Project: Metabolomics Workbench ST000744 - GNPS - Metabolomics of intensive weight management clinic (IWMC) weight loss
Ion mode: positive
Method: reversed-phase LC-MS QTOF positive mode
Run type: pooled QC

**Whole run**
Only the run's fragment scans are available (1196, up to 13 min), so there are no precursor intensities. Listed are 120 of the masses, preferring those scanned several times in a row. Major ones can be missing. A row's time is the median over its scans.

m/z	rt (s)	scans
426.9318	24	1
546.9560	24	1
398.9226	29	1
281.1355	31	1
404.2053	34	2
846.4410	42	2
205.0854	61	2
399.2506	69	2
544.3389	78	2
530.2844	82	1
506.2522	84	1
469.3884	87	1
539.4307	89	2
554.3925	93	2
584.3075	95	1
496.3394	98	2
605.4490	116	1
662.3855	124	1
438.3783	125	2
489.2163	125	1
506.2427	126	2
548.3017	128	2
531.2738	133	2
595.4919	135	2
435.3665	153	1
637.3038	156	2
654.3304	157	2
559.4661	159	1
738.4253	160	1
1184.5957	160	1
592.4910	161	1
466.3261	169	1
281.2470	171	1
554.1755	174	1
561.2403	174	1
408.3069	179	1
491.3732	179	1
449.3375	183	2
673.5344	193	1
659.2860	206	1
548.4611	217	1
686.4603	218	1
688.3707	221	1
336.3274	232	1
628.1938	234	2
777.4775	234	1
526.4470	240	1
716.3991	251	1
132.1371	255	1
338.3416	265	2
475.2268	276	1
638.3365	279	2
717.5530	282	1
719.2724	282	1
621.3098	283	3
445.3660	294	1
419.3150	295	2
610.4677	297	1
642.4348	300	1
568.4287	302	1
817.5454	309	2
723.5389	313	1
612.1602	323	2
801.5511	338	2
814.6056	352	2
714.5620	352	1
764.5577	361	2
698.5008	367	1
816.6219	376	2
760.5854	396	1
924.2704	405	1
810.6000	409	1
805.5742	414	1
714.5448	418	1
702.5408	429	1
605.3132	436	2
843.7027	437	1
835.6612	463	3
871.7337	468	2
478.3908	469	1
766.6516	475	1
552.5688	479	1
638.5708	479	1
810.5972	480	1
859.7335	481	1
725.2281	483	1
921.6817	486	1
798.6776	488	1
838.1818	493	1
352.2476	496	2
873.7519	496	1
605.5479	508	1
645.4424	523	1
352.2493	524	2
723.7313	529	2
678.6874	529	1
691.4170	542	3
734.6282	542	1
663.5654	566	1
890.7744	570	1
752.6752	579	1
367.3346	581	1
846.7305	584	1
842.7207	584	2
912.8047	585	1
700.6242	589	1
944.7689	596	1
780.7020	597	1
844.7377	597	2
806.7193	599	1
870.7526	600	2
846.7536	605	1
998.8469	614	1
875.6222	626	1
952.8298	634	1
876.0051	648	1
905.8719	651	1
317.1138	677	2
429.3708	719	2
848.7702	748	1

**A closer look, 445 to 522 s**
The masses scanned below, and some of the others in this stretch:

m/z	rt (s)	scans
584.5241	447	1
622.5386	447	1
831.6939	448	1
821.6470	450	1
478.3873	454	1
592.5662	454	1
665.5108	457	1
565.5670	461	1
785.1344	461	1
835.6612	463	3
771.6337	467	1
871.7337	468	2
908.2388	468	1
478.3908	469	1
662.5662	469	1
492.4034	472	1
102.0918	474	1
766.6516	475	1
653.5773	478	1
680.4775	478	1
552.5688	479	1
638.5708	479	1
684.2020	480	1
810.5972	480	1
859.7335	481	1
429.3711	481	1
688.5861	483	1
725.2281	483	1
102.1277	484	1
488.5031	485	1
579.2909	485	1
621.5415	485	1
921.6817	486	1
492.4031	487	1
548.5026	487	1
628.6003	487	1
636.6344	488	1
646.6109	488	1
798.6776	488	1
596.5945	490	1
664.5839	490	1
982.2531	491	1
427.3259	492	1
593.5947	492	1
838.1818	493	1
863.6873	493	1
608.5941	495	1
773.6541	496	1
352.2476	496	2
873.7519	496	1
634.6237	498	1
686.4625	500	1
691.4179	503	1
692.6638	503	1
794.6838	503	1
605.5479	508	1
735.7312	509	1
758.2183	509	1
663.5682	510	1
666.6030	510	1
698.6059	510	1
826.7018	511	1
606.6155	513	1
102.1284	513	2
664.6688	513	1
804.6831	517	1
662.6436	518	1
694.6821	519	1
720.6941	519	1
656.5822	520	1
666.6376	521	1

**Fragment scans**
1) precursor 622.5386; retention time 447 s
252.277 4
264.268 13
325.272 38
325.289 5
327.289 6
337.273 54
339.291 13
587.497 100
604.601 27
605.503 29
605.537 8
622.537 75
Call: Ion formula C38H72NO5+; adduct and structure open.

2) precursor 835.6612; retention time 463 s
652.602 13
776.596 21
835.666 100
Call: C47H93N2NaO6P+; most likely C47H93N2O6P as [M+Na]+. No structure assigned. Confidence 0.75.
Peak assignments:
- 835.666: C47H93N2NaO6P+ (precursor)
- 776.596: C44H84NNaO6P+ (C3H9N lost)

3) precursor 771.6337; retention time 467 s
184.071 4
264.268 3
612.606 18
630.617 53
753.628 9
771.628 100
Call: Losses from the precursor: H2O to 753.628, C2H8NO4P to 630.617.

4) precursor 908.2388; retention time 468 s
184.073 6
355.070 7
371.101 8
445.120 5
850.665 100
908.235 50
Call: Likely siloxane background ion. This scan alone may not settle the call. Confidence 0.93.

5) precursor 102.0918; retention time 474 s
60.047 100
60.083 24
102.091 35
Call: Tentative composition C5H12NO+.

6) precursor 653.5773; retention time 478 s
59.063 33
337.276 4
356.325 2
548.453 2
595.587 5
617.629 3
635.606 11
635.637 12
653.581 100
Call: Tentative composition C39H77N2O5+. This ion alone may not settle the call.

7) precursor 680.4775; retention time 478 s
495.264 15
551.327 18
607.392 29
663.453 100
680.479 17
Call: Likely Tris(2,4-di-tert-butylphenyl)phosphate, CC(C)(C)c1ccc(OP(=O)(Oc2ccc(C(C)(C)C)cc2C(C)(C)C)Oc2ccc(C(C)(C)C)cc2C(C)(C)C)c(C(C)(C)C)c1 (C42H63O4P, [M+NH4]+). Confidence 0.73. Likely class: Organic phosphoric acids and derivatives.
Structure candidates for C42H63O4P [M+NH4]+, most likely first:
- 73% Tris(2,4-di-tert-butylphenyl)phosphate, CC(C)(C)c1ccc(OP(=O)(Oc2ccc(C(C)(C)C)cc2C(C)(C)C)Oc2ccc(C(C)(C)C)cc2C(C)(C)C)c(C(C)(C)C)c1
- 4% tris(3,5-ditert-butylphenyl) phosphate, CC(C)(C)c1cc(OP(=O)(Oc2cc(C(C)(C)C)cc(C(C)(C)C)c2)Oc2cc(C(C)(C)C)cc(C(C)(C)C)c2)cc(C(C)(C)C)c1
- 23% something else
Peak assignments:
- 680.479: C42H67NO4P+ (precursor)
- 663.453: C42H64O4P+ (NH3 lost)
- 607.392: C38H56O4P+ (C4H11N lost)
- 551.327: C34H48O4P+
- 495.264: C30H40O4P+

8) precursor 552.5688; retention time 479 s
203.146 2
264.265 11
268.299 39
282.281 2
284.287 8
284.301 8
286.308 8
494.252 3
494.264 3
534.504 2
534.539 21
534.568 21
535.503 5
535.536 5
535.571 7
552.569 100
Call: Tentative composition C36H74NO2+.

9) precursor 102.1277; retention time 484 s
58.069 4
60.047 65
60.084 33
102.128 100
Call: Tentative composition C6H16N+.

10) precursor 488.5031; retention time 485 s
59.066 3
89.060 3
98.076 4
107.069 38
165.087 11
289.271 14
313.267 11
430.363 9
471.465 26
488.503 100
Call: Ion formula C30H66NO3+; adduct and structure open. This scan alone may not settle the call.

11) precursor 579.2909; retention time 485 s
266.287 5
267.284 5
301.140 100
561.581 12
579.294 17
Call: Tentative composition C32H44NaO8+. Confidence 0.76.
Peak assignments:
- 579.294: C32H44NaO8+ (precursor)
- 301.140: C16H22NaO4+

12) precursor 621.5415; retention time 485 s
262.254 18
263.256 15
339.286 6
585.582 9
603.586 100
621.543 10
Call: Tentative composition C39H73O5+. Much of the strong signal is not assigned to this ion.

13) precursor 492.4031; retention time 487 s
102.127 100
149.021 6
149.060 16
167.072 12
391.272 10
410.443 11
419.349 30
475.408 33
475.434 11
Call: Tentative composition C30H54NO4+. Confidence 0.73.
Peak assignments:
- 419.349: C27H47O3+ (C3H7NO lost)
- 167.072: C12H9N+•
- 149.060: C9H9O2+
- 102.127: C6H16N+

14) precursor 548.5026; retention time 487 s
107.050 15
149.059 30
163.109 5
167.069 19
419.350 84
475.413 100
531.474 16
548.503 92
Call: Likely Irganox 1076, CCCCCCCCCCCCCCCCCCOC(=O)CCc1cc(C(C)(C)C)c(O)c(C(C)(C)C)c1 or a close isomer (C35H62O3, [M+NH4]+). Confidence 0.77. Likely class: Fatty Acyls.
Peak assignments:
- 548.503: C35H66NO3+ (precursor)
- 531.474: C35H63O3+ (NH3 lost)
- 475.413: C31H55O3+ (C4H11N lost)
- 419.350: C27H47O3+
- 149.059: C9H9O2+
- 107.050: C7H7O+

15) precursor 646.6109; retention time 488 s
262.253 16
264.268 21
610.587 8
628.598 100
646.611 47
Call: Tentative composition C42H80NO3+. This ion alone may not settle the call.

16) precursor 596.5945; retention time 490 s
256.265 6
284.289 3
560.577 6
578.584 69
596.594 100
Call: Tentative composition C38H78NO3+. This ion alone may not settle the call. Confidence 0.61.
Peak assignments:
- 596.594: C38H78NO3+ (precursor)
- 578.584: C38H76NO2+ (H2O lost)
- 560.577: C38H74NO+ (2 H2O lost)

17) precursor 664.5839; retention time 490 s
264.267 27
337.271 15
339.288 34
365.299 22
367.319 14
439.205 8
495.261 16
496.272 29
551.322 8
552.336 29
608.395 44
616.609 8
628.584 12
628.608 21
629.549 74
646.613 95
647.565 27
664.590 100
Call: Ion formula C41H78NO5+; adduct and structure open. This scan alone may not settle the call.

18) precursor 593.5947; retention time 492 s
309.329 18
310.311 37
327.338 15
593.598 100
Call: Likely CCCCCCCCCCCCCCCCCC(=O)NCCNC(=O)CCCCCCCCCCCCCCCCC or a close isomer (C38H76N2O2, [M+H]+). Confidence 0.75. Likely class: Fatty Acyls.
Peak assignments:
- 593.598: C38H77N2O2+ (precursor)
- 327.338: C20H43N2O+
- 310.311: C20H40NO+
- 309.329: C20H41N2+

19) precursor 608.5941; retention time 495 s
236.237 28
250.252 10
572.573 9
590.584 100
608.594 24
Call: Tentatively the lipid Cer 39:1;O2 (C39H77NO3, [M+H]+). Confidence 0.62.
Peak assignments:
- 608.594: C39H78NO3+ (precursor)
- 590.584: C39H76NO2+ (H2O lost)
- 572.573: C39H74NO+ (2 H2O lost)
- 250.252: C17H32N+
- 236.237: C16H30N+

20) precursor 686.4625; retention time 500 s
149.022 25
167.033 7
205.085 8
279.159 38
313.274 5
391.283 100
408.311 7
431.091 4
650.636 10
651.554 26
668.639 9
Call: Tentative composition C40H64NO8+. This ion alone may not settle the call. Confidence 0.68.
Peak assignments:
- 408.311: C24H42NO4+
- 391.283: C24H39O4+
- 313.274: C19H37O3+
- 279.159: C16H23O4+
- 205.085: C12H13O3+
- 167.033: C8H7O4+
- 149.022: C8H5O3+

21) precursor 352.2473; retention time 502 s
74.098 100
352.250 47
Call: Ion formula C20H34NO4+; adduct and structure open. This scan alone may not settle the call.

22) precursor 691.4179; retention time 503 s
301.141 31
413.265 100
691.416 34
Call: Ion formula C40H60NaO8+; adduct and structure open. This scan alone may not settle the call. Confidence 0.93.
Peak assignments:
- 691.416: C40H60NaO8+ (precursor)
- 413.265: C24H38NaO4+
- 301.141: C16H22NaO4+

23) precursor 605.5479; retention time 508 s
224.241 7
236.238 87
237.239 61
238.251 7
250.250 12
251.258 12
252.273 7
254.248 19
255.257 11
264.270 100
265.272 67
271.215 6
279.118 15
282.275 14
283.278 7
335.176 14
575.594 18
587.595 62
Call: Tentative composition C39H73O4+. This ion alone may not settle the call.

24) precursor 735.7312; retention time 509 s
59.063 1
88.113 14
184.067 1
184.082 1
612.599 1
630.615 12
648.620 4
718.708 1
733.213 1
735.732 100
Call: Formula candidates: C47H95N2O3+, score 0.74. Under C47H95N2O3+: assigned product ions: 718.708 C47H92NO3+, 88.113 C5H14N+. Losses from the precursor: NH3 to 718.708.

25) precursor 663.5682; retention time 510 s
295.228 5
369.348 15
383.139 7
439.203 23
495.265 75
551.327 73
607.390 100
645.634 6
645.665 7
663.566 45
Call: Ion formula C45H75O3+; adduct and structure open. This scan alone may not settle the call.

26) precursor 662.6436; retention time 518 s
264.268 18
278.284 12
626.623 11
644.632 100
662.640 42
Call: Tentatively the lipid Cer 43:2;O2 (C43H83NO3, [M+H]+). Confidence 0.59.
Peak assignments:
- 662.640: C43H84NO3+ (precursor)
- 644.632: C43H82NO2+ (H2O lost)
- 626.623: C43H80NO+ (2 H2O lost)
- 278.284: C19H36N+
- 264.268: C18H34N+

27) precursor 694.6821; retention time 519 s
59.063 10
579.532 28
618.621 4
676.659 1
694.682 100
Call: Likely inorganic or metal-containing ion. Confidence 0.80.

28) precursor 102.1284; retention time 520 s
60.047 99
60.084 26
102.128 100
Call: Tentative composition C6H16N+. Much of the strong signal is not assigned to this ion.

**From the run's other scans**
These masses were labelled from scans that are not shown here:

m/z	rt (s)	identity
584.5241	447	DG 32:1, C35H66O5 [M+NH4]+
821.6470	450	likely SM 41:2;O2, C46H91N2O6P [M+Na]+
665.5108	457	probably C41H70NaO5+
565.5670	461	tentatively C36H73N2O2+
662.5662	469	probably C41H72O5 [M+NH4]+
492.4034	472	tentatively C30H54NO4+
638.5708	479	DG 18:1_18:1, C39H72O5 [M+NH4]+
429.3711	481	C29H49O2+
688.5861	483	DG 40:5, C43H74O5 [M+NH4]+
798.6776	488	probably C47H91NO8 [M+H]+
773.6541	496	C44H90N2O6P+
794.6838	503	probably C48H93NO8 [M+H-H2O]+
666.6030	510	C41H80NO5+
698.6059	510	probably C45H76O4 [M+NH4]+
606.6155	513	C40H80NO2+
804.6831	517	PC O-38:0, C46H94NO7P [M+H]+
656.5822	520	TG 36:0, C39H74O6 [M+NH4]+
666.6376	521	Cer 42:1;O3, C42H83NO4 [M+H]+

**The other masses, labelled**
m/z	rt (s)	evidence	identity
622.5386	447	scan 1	probably C38H72NO5+
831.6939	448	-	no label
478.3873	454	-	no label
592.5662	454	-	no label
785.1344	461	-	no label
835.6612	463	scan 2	probably C47H93N2O6P [M+Na]+
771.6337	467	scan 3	no label
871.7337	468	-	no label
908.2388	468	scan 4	probably a siloxane background ion
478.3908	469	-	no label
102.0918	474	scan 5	tentatively C5H12NO+
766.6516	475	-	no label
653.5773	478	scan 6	tentatively C39H77N2O5+
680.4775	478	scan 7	likely Tris(2,4-di-tert-butylphenyl)phosphate, C42H63O4P [M+NH4]+, usually a lab contaminant
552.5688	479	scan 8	tentatively C36H74NO2+
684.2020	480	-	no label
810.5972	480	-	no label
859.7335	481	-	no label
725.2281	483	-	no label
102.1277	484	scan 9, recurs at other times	tentatively C6H16N+ (perhaps background, or a peak's tail)
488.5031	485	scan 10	probably C30H66NO3+
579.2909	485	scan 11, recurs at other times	tentatively C32H44NaO8+ (perhaps background, or a peak's tail)
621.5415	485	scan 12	tentatively C39H73O5+ (the spectrum may be mixed)
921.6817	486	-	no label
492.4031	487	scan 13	tentatively C30H54NO4+
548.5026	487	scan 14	likely Irganox 1076 or an isomer, C35H62O3 [M+NH4]+, usually a lab contaminant
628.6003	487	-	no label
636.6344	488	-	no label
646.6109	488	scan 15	tentatively C42H80NO3+
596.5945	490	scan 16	tentatively C38H78NO3+
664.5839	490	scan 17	probably C41H78NO5+
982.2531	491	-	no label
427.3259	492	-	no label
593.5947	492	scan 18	likely CCCCCCCCCCCCCCCCCC(=O)NCCNC(=O)CCCCCCCCCCCCCCCCC or an isomer, C38H76N2O2 [M+H]+, usually a lab contaminant
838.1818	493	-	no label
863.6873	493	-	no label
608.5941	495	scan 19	tentatively Cer 39:1;O2, C39H77NO3 [M+H]+
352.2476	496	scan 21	probably C20H34NO4+
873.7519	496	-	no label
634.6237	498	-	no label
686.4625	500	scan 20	tentatively C40H64NO8+
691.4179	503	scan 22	probably C40H60NaO8+
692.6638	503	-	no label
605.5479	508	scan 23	tentatively C39H73O4+
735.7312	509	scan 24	no label
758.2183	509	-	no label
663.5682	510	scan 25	probably C45H75O3+
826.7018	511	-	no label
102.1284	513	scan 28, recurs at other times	tentatively C6H16N+ (the spectrum may be mixed) (perhaps background, or a peak's tail)
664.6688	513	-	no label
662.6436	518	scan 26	tentatively Cer 43:2;O2, C43H83NO3 [M+H]+
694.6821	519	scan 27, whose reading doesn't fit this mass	no label
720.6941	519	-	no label